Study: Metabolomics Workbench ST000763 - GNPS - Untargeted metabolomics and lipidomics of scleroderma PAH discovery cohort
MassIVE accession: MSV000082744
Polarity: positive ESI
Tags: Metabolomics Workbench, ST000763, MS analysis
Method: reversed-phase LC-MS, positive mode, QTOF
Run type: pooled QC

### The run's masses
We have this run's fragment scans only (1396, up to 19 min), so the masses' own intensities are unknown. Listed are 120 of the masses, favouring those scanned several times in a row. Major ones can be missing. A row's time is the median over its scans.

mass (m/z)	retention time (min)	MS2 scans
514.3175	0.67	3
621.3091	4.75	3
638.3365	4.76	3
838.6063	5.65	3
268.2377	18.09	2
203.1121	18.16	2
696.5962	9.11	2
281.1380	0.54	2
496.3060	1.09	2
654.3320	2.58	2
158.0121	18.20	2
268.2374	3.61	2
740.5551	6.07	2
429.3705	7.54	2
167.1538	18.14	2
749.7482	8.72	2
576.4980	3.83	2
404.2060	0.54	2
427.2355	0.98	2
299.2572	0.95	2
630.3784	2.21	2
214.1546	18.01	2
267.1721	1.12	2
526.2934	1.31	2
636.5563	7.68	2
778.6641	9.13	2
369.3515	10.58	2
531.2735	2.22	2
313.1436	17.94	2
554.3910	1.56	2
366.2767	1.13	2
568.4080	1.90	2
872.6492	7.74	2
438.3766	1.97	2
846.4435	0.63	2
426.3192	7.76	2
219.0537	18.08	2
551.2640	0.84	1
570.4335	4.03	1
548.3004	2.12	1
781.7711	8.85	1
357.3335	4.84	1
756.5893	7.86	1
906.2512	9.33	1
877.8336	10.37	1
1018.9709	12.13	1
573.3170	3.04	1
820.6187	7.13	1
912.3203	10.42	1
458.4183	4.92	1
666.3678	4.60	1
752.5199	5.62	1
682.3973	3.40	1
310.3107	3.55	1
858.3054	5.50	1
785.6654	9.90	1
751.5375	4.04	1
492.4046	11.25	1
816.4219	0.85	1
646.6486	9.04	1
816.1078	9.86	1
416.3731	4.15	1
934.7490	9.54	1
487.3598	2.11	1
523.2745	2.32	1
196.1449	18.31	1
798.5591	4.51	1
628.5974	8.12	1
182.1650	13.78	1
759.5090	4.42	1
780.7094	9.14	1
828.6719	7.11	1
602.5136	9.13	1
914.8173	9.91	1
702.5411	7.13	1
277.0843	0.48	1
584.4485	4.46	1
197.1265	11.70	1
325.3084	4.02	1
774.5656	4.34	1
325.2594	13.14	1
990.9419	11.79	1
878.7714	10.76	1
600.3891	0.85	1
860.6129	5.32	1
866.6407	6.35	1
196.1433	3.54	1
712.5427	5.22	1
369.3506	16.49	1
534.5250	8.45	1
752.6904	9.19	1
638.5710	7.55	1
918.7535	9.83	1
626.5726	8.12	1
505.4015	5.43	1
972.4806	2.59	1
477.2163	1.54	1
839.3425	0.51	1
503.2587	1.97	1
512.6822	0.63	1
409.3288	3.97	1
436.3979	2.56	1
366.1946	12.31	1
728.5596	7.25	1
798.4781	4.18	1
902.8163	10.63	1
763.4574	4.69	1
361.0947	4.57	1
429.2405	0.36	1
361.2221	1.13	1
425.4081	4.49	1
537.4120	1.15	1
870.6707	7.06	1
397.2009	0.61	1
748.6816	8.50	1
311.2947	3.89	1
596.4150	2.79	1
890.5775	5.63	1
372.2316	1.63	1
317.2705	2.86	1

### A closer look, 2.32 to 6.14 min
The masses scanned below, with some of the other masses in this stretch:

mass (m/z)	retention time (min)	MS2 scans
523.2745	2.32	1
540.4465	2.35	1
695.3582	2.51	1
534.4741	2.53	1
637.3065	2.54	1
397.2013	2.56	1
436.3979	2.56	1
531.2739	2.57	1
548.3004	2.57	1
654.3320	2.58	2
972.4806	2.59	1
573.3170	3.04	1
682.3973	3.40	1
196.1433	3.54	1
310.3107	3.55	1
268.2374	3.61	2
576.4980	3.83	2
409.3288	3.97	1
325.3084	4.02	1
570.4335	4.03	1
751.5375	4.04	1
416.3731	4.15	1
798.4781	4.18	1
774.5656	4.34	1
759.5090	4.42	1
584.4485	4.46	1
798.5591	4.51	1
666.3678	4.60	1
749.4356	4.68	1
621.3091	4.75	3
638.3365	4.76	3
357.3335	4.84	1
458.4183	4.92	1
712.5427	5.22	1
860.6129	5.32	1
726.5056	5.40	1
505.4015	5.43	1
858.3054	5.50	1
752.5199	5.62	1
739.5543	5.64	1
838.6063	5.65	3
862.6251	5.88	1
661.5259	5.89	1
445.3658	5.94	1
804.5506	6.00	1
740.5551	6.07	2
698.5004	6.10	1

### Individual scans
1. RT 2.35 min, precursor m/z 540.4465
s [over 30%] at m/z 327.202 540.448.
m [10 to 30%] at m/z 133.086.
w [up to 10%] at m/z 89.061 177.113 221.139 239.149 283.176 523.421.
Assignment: C28H62NO8+; most likely C28H58O8 as [M+NH4]+. No structure assigned.
Assigned peaks:
m/z 540.448 precursor
m/z 523.421 C28H59O8+ loss of NH3
m/z 327.202 C14H31O8+
m/z 283.176 C12H27O7+
Candidates for C28H58O8 [M+NH4]+, with the chance of each:
0.26 CCCCCCCCCCCCCCOCCOCCOCCOCCOCCOCCOCCO
0.06 CCCCCCCCCCCCC(C)OCCOCCOCCOCCOCCOCCOCCO (in silico)
0.68 other

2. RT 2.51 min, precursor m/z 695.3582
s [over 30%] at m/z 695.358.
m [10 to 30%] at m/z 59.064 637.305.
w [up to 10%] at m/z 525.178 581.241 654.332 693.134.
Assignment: Tentative composition C35H57N2O8P2+. Another ion of the same compound would help confirm this.
Assigned peaks:
m/z 695.358 precursor
m/z 654.332 C33H54NO8P2+ loss of C2H3N
m/z 637.305 C33H51O8P2+ loss of C2H6N2
m/z 581.241 C29H43O8P2+ loss of C6H14N2

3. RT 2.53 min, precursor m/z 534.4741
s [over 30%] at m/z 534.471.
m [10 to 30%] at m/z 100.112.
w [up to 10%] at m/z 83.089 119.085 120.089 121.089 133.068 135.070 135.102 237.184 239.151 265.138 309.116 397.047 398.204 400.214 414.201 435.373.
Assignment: Fragments with one fitting formula: 100.112 C6H14N+. Formula candidates: C30H64NO6+ 0.38.

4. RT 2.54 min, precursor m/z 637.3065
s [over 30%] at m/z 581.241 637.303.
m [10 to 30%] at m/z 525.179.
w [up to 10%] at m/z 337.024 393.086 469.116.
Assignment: Tentative composition C33H51O8P2+. Another ion of the same compound would help confirm this.
Assigned peaks:
m/z 637.303 precursor
m/z 581.241 C29H43O8P2+ loss of C4H8
m/z 525.179 C25H35O8P2+ loss of C8H16
m/z 469.116 C21H27O8P2+ loss of C12H24
m/z 393.086 C15H23O8P2+

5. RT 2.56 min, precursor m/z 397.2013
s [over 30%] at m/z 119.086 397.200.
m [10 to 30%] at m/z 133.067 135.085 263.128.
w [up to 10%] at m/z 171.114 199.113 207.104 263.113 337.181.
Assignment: The ion is C24H29O5+. This scan alone may not settle the call.
Assigned peaks:
m/z 397.200 precursor
m/z 337.181 C22H25O3+ loss of C2H4O2
m/z 263.128 C15H19O4+ loss of C9H10O
m/z 119.086 C9H11+

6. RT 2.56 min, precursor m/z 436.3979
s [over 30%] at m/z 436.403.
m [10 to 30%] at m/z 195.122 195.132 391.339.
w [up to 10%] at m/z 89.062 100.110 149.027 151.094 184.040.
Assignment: Tentative composition C24H54NO5+. This scan alone may not settle the call.

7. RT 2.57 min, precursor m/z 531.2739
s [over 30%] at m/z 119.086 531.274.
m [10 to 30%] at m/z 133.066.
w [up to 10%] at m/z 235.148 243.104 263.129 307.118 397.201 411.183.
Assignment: Tentative composition C33H39O6+. Another ion of the same compound would help confirm this.
Assigned peaks:
m/z 531.274 precursor
m/z 411.183 C24H27O6+ loss of C9H12
m/z 397.201 C24H29O5+ loss of C9H10O
m/z 307.118 C16H19O6+
m/z 263.129 C15H19O4+
m/z 235.148 C18H19+
m/z 133.066 C9H9O+
m/z 119.086 C9H11+

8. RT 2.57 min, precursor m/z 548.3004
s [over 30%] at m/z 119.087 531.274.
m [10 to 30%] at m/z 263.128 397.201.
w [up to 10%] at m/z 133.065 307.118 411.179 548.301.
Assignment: C33H42NO6+; most likely C33H38O6 as [M+NH4]+. No structure assigned.
Assigned peaks:
m/z 548.301 precursor
m/z 531.274 C33H39O6+ loss of NH3
m/z 411.179 C24H27O6+ loss of C9H15N
m/z 397.201 C24H29O5+ loss of C9H13NO
m/z 263.128 C15H19O4+
m/z 133.065 C9H9O+
m/z 119.087 C9H11+

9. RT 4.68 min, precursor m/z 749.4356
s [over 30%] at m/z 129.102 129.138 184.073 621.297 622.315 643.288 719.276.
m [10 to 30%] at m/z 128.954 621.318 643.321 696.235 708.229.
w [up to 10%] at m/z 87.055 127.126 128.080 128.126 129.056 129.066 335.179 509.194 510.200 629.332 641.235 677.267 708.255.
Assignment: Fragments with one fitting formula: 129.138 C7H17N2+, 87.055 C3H7N2O+.

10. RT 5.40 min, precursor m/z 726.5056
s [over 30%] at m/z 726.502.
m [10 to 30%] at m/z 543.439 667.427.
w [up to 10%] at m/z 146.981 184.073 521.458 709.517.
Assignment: The ion is C38H74NNaO8P+. Likely class: Glycerophospholipids.
Assigned peaks:
m/z 726.502 precursor
m/z 146.981 C2H5NaO4P+

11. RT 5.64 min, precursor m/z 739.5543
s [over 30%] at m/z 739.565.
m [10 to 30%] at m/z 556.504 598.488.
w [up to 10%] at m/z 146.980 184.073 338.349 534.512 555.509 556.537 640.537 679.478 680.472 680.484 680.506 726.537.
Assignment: A weak lead: SM 35:2;O2, C40H79N2O6P, [M+Na]+. The selected precursor is its M+2 isotope peak.

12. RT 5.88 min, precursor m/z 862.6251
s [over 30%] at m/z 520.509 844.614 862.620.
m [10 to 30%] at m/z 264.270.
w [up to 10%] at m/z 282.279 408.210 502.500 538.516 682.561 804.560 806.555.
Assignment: A weak lead: Hex2Cer 34:1;O2, C46H87NO13, [M+H]+.
Assigned peaks:
m/z 862.620 precursor
m/z 844.614 C46H86NO12+ loss of H2O
m/z 804.560 C43H80O13+•
m/z 682.561 C40H76NO7+ loss of C6H12O6
m/z 520.509 C34H66NO2+
m/z 502.500 C34H64NO+
m/z 264.270 C18H34N+

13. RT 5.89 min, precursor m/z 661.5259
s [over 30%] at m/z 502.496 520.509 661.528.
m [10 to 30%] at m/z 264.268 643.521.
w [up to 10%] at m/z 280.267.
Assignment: Probably PE-Cer 34:1;O2, C36H73N2O6P, as [M+H]+.
Assigned peaks:
m/z 661.528 precursor
m/z 643.521 C36H72N2O5P+ loss of H2O
m/z 520.509 C34H66NO2+ loss of C2H8NO4P
m/z 502.496 C34H64NO+
m/z 264.268 C18H34N+

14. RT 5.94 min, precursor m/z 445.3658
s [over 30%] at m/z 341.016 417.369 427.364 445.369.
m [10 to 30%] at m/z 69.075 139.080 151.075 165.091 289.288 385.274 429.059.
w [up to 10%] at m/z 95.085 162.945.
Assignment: The ion is C29H49O3+. This scan alone may not settle the call.

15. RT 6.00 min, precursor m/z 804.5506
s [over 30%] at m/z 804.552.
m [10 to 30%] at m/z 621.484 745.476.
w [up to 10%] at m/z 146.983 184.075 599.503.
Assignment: C44H80NNaO8P+; most likely C44H80NO8P as [M+Na]+. No structure assigned.
Assigned peaks:
m/z 804.552 precursor
m/z 745.476 C41H71NaO8P+ loss of C3H9N

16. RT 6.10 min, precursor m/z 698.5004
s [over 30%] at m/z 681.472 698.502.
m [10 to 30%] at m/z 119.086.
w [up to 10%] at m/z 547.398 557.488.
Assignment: Tentative composition C42H68NO7+.
Assigned peaks:
m/z 698.502 precursor
m/z 681.472 C42H65O7+ loss of NH3
m/z 119.086 C9H11+
Candidates for C42H64O7 [M+NH4]+, with the chance of each:
0.14 CCCCCCCCCCCCCCCCCC(=O)OCC(O)C1OC(c2ccc(C)c(C)c2)OC2COC(c3ccc(C)c(C)c3)OC21
0.86 other

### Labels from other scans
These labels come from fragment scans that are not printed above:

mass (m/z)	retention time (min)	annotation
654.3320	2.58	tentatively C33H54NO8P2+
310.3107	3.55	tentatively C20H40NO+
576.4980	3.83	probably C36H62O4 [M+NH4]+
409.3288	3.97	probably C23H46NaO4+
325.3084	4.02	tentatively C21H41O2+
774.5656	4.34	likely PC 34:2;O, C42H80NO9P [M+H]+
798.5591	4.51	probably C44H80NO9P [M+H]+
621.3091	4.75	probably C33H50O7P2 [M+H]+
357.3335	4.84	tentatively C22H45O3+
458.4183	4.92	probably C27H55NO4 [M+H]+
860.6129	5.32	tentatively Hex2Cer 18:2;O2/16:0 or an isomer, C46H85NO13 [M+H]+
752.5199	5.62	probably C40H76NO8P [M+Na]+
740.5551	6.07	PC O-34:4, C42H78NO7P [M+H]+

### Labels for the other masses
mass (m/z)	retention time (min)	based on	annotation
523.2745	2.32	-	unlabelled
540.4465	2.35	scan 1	probably C28H58O8 [M+NH4]+, in a PEG-type series, so probably a contaminant
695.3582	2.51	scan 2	tentatively C35H57N2O8P2+
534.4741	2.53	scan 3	unlabelled
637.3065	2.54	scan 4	tentatively C33H51O8P2+
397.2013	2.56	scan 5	probably C24H29O5+
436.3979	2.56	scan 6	tentatively C24H54NO5+
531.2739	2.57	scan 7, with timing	probably [M+H]+ of the molecule that gives 548.3004 (C33H38O6)
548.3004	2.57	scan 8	probably C33H38O6 [M+NH4]+
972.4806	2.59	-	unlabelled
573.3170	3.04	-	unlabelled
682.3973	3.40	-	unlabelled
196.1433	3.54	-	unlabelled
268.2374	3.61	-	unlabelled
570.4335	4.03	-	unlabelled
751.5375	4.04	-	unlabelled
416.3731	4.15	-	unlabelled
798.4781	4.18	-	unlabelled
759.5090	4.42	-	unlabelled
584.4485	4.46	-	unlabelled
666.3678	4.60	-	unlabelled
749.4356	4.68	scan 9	unlabelled
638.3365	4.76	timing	probably [M+NH4]+ of the molecule that gives 621.3091 (C33H50O7P2)
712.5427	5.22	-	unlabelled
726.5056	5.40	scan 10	C38H74NNaO8P+
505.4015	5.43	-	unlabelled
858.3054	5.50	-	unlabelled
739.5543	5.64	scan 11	perhaps an isotope peak of C40H79N2NaO6P+
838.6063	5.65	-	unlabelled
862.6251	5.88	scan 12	tentatively Hex2Cer 34:1;O2, C46H87NO13 [M+H]+
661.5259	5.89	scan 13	likely PE-Cer 34:1;O2, C36H73N2O6P [M+H]+
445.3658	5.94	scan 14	probably C29H49O3+
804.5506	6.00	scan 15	probably C44H80NO8P [M+Na]+
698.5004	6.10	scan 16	tentatively C42H68NO7+

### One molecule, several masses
- At 2.57 min, 2 masses probably come from one molecule, C33H38O6: 548.3004 [M+NH4]+ and 531.2739 [M+H]+.
- At 4.75 min, 2 masses probably come from one molecule, C33H50O7P2: 621.3091 [M+H]+ and 638.3365 [M+NH4]+.